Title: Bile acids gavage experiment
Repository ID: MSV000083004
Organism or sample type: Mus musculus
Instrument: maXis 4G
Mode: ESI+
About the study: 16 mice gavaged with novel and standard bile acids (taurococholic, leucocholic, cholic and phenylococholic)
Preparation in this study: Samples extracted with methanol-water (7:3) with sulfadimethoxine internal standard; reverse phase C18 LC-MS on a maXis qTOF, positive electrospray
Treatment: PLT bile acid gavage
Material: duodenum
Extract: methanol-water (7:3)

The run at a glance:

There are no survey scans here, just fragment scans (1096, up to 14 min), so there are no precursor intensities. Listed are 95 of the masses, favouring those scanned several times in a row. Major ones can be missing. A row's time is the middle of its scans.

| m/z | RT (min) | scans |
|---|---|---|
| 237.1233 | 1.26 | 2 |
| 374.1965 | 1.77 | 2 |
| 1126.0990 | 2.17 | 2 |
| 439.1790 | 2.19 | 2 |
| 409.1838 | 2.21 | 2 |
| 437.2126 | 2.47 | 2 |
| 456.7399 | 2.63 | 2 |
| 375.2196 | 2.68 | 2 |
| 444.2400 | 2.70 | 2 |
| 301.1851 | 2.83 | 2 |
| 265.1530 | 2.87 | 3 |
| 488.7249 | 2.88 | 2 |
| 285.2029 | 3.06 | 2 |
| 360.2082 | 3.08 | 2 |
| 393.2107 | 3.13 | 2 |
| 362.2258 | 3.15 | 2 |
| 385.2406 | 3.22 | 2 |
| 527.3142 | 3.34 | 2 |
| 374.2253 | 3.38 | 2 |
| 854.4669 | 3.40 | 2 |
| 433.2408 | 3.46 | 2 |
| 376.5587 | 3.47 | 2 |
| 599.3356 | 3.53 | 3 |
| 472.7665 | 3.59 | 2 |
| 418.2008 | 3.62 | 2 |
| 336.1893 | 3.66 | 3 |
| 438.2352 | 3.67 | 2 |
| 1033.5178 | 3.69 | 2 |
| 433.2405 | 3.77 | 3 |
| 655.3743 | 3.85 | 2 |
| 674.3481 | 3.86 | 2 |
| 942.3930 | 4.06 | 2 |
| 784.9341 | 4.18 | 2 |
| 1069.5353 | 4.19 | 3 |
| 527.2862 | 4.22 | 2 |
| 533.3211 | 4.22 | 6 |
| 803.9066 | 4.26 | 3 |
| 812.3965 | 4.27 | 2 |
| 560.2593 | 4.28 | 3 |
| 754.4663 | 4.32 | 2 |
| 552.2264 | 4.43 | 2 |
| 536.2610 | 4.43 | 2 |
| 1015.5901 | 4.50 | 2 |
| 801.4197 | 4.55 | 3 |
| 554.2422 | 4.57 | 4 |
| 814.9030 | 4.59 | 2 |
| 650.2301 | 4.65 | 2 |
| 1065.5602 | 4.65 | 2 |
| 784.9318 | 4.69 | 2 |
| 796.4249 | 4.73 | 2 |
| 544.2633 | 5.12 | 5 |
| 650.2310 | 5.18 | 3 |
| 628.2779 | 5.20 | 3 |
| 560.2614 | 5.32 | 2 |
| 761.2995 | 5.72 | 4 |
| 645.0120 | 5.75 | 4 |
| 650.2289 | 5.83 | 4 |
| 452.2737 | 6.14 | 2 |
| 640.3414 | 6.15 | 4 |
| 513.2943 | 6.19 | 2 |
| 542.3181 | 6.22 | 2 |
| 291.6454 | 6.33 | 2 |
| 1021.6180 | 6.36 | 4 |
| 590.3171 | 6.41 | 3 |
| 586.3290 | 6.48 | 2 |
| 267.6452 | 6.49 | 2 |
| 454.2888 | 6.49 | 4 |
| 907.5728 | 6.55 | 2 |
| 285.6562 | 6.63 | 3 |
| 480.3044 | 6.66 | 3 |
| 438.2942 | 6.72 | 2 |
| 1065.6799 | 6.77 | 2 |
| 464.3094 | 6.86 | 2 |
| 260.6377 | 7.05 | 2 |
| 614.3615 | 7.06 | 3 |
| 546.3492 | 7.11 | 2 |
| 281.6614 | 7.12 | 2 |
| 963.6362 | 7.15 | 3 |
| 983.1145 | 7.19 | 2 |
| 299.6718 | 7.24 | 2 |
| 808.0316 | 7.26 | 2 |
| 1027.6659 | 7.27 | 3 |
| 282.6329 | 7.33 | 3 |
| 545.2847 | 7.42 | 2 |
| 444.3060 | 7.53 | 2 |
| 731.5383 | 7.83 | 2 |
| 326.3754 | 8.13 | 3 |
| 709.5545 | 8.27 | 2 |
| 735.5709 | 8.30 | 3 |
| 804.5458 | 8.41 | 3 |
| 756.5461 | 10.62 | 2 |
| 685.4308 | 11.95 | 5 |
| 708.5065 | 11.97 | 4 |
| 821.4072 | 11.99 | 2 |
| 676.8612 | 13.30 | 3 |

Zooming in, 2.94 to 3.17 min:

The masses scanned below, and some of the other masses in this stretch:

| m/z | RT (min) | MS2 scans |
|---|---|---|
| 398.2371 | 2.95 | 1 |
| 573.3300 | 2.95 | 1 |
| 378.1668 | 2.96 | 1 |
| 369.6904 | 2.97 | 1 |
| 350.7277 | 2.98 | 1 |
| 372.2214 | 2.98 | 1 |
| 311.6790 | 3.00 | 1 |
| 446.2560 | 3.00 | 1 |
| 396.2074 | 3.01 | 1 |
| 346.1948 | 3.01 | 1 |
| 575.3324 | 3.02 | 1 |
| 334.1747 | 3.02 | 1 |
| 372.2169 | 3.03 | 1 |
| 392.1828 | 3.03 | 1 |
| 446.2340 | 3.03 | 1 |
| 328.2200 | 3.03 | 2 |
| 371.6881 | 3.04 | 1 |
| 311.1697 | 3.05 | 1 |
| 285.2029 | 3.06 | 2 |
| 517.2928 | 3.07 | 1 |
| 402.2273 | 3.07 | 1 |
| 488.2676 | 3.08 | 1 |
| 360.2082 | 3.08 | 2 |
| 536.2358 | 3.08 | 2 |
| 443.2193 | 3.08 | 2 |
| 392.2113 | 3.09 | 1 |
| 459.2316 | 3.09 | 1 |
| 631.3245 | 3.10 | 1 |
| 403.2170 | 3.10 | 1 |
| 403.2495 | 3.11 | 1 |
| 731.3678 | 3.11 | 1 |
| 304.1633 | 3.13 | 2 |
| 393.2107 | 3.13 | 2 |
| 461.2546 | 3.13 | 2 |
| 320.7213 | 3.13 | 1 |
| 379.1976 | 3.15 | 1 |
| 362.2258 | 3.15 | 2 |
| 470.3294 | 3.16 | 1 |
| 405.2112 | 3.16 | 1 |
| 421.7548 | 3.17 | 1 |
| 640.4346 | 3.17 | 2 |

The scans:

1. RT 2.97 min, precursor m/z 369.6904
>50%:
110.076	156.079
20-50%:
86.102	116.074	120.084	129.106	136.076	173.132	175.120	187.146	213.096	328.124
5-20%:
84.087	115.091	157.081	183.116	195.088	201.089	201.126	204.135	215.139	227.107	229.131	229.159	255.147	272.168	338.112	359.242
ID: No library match. Formula: undetermined.

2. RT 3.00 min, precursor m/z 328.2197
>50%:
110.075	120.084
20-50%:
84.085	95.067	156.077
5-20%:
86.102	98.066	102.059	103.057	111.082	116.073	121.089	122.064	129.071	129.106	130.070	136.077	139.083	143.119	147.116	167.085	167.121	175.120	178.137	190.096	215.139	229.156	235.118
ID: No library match. Formula: undetermined. Fragments with one fitting formula: 143.119 C7H15N2O+, 111.082 C7H11O+.

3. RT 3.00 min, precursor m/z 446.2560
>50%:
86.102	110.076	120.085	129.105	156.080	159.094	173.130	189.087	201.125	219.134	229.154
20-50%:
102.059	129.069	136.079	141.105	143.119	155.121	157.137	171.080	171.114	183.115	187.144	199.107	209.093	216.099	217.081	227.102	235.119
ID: Likely formula C19H35N5O7 ([M+H]+, ion C19H36N5O7+). A better scan would help confirm this.
Annotated peaks:
- 129.069 = C10H9+
- 143.119 = C7H15N2O+
- 156.080 = C11H10N+
- 171.080 = C12H11O+
- 171.114 = C8H15N2O2+
- 173.130 = C8H17N2O2+
- 187.144 = C9H19N2O2+
- 189.087 = C7H13N2O4+
- 199.107 = C9H15N2O3+
- 201.125 = C9H17N2O3+
- 209.093 = C10H13N2O3+
- 216.099 = C8H14N3O4+
- 217.081 = C8H13N2O5+
- 219.134 = C9H19N2O4+
- 227.102 = C10H15N2O4+
- 229.154 = C11H21N2O3+

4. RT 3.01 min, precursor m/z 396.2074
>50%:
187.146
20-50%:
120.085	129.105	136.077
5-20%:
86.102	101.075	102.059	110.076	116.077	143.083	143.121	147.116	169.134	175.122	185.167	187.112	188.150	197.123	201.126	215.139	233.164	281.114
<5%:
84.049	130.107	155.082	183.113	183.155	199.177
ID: Best ion formula, uncertain: C19H30N3O6+. A better scan would help confirm this.
Candidates for C19H29N3O6 [M+H]+, with the chance of each:
- Thr-Ile-Tyr, CCC(C)C(NC(=O)C(N)C(C)O)C(=O)NC(Cc1ccc(O)cc1)C(=O)O: 6%
- Leu-Thr-Tyr, CC(C)CC(N)C(=O)NC(C(=O)NC(Cc1ccc(O)cc1)C(=O)O)C(C)O: 3%
- Thr-Leu-Tyr, CC(C)CC(NC(=O)C(N)C(C)O)C(=O)NC(Cc1ccc(O)cc1)C(=O)O: 3%
- something else: 88%
Annotated peaks:
- 143.083 = C6H11N2O2+
- 147.116 = C11H15+
- 155.082 = C7H11N2O2+
- 169.134 = C9H17N2O+
- 183.113 = C9H15N2O2+
- 187.112 = C13H15O+
- 187.146 = C9H19N2O2+
- 215.139 = C10H19N2O3+ (loss of C9H11NO3)
- 233.164 = C14H21N2O+ (loss of C5H9NO5)
- 281.114 = C13H17N2O5+ (loss of C6H13NO)

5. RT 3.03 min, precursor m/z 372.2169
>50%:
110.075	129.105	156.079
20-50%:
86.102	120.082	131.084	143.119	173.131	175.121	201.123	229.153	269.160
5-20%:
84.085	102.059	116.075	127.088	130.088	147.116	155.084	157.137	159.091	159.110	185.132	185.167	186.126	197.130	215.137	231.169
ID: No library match. Formula: undetermined. Fragments with one fitting formula: 143.119 C7H15N2O+, 127.088 C6H11N2O+, 120.082 C8H10N+.

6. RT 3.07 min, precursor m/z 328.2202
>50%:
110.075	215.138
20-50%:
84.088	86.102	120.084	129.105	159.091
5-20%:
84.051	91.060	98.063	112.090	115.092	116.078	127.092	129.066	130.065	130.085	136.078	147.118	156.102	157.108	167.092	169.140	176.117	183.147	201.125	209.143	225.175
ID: Best ion formula, uncertain: C16H30N3O4+. This spectrum alone may not be enough to confirm it. Some main peaks are unassigned, so the spectrum may be mixed.

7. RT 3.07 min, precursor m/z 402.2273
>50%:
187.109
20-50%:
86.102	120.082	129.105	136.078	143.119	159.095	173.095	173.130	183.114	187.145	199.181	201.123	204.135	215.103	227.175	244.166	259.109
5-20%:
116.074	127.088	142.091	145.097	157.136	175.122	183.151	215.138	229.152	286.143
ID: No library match. Formula: undetermined. Fragments with one fitting formula: 145.097 C6H13N2O2+, 143.119 C7H15N2O+, 120.082 C8H10N+.

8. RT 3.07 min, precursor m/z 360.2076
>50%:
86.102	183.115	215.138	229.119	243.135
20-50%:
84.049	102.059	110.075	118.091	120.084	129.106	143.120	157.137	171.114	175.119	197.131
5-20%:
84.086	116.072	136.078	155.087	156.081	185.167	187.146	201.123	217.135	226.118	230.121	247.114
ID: Best ion formula, uncertain: C16H30N3O6+. A better scan would help confirm this.

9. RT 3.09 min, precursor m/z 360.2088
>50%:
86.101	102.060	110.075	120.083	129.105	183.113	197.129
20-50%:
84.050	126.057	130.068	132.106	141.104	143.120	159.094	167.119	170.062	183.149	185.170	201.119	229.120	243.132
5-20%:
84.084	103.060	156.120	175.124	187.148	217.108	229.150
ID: Composition C16H30N3O6+; not identified further. A better scan would help confirm this. Some main peaks are unassigned, so the spectrum may be mixed.

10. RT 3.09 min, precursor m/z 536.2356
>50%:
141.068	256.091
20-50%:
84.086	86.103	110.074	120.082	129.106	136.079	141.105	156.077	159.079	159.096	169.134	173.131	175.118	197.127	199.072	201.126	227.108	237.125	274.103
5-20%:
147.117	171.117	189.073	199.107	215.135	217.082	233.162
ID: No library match. Formula: undetermined. Fragments with one fitting formula: 171.117 C13H15+, 147.117 C11H15+, 120.082 C8H10N+.

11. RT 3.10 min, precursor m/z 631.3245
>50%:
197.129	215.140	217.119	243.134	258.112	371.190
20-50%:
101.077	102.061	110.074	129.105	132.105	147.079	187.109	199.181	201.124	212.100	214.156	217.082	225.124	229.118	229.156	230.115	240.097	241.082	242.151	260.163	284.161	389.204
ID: Likely formula C27H46N6O11 ([M+H]+, ion C27H47N6O11+).
Annotated peaks:
- 187.109 = C8H15N2O3+
- 197.129 = C10H17N2O2+
- 199.181 = C11H23N2O+
- 201.124 = C9H17N2O3+
- 214.156 = C10H20N3O2+
- 215.140 = C10H19N2O3+
- 225.124 = C11H17N2O3+
- 229.118 = C10H17N2O4+
- 229.156 = C11H21N2O3+
- 240.097 = C10H14N3O4+
- 242.151 = C11H20N3O3+
- 258.112 = C15H16NO3+
- 284.161 = C13H22N3O4+

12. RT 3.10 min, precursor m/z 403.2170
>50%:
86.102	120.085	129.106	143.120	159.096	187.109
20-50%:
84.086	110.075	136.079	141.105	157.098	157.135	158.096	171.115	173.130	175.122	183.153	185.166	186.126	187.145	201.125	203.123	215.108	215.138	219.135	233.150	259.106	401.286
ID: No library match. Formula: undetermined. Fragments with one fitting formula: 158.096 C11H12N+.

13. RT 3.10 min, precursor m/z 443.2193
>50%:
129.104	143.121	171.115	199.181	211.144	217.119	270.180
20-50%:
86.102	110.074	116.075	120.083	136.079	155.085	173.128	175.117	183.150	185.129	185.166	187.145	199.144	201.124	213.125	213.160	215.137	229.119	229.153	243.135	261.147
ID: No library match. Formula: undetermined. Fragments with one fitting formula: 155.085 C12H11+.

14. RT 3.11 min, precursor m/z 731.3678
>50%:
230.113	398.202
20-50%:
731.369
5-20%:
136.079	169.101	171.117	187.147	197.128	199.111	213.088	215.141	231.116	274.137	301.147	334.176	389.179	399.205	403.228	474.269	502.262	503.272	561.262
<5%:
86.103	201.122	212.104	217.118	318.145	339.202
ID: Best ion formula, uncertain: C34H51N8O10+.
Annotated peaks:
- 169.101 = C13H13+
- 171.117 = C13H15+
- 197.128 = C10H17N2O2+
- 199.111 = C14H15O+
- 212.104 = C9H14N3O3+
- 215.141 = C10H19N2O3+
- 230.113 = C9H16N3O4+
- 274.137 = C6H20N5O7+
- 731.369 = precursor

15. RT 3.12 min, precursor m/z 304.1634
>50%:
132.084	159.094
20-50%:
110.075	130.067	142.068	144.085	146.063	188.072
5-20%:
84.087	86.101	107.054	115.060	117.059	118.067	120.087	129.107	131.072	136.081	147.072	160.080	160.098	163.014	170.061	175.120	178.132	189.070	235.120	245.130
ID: Best ion formula, uncertain: C16H22N3O3+. Some main peaks are unassigned, so the spectrum may be mixed.

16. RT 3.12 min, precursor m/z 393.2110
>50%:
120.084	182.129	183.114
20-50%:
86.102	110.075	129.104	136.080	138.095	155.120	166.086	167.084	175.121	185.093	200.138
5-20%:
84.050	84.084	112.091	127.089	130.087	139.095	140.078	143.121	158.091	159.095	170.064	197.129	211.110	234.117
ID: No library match. Formula: undetermined.

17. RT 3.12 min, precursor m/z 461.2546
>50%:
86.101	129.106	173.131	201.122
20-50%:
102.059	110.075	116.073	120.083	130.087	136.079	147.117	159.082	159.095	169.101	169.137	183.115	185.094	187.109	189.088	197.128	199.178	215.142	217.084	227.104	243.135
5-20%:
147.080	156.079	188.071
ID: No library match. Formula: undetermined. Fragments with one fitting formula: 169.101 C13H13+, 147.117 C11H15+, 130.087 C6H12NO2+.

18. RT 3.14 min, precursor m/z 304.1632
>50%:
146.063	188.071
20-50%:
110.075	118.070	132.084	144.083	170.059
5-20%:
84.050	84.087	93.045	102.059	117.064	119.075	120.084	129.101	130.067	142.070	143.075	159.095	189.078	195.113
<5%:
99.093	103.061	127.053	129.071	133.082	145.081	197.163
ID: Best ion formula, uncertain: C16H22N3O3+. A better scan would help confirm this. Some main peaks are unassigned, so the spectrum may be mixed.

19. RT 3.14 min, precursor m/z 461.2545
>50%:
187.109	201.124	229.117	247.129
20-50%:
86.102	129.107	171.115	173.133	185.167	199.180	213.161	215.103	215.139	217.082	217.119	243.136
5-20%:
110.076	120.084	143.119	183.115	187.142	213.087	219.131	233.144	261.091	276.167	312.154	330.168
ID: Best ion formula, uncertain: C20H37N4O8+. This spectrum alone may not be enough to confirm it.
Annotated peaks:
- 143.119 = C7H15N2O+
- 173.133 = C13H17+
- 187.109 = C8H15N2O3+
- 199.180 = C11H23N2O+
- 201.124 = C9H17N2O3+
- 213.087 = C9H13N2O4+
- 213.161 = C11H21N2O2+
- 215.103 = C9H15N2O4+
- 215.139 = C10H19N2O3+
- 217.082 = C8H13N2O5+
- 217.119 = C9H17N2O4+
- 229.117 = C10H17N2O4+
- 243.136 = C11H19N2O4+
- 247.129 = C10H19N2O5+
- 312.154 = C14H22N3O5+ (loss of C6H15NO3)

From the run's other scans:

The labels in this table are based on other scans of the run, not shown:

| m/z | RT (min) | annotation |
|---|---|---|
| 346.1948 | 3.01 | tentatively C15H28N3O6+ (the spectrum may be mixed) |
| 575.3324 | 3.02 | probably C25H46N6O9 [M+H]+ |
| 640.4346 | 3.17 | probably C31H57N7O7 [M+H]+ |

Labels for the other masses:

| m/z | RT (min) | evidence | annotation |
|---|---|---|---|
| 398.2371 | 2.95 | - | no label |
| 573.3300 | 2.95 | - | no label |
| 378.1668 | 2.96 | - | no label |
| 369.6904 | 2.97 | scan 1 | no label |
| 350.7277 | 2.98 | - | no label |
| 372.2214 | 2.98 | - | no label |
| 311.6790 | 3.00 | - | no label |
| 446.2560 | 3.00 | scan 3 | probably C19H35N5O7 [M+H]+ |
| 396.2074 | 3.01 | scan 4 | tentatively C19H30N3O6+ |
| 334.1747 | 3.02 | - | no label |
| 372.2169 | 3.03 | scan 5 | no label |
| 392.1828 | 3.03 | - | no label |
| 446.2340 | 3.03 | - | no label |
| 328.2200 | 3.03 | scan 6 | tentatively C16H30N3O4+ (the spectrum may be mixed) |
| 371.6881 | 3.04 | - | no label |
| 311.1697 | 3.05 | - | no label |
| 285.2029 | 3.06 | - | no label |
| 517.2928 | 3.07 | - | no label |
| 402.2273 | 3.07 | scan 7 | no label |
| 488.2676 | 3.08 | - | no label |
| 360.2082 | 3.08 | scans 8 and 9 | tentatively C16H30N3O6+ |
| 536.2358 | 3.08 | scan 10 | no label |
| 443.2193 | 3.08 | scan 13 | no label |
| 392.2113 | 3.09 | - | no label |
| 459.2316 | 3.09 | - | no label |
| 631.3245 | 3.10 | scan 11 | probably C27H46N6O11 [M+H]+ |
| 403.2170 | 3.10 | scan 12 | no label |
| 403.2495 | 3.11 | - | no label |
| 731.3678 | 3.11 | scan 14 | tentatively C34H51N8O10+ |
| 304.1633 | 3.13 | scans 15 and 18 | tentatively C16H22N3O3+ (the spectrum may be mixed) |
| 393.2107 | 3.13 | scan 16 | no label |
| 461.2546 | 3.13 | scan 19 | tentatively C20H37N4O8+ |
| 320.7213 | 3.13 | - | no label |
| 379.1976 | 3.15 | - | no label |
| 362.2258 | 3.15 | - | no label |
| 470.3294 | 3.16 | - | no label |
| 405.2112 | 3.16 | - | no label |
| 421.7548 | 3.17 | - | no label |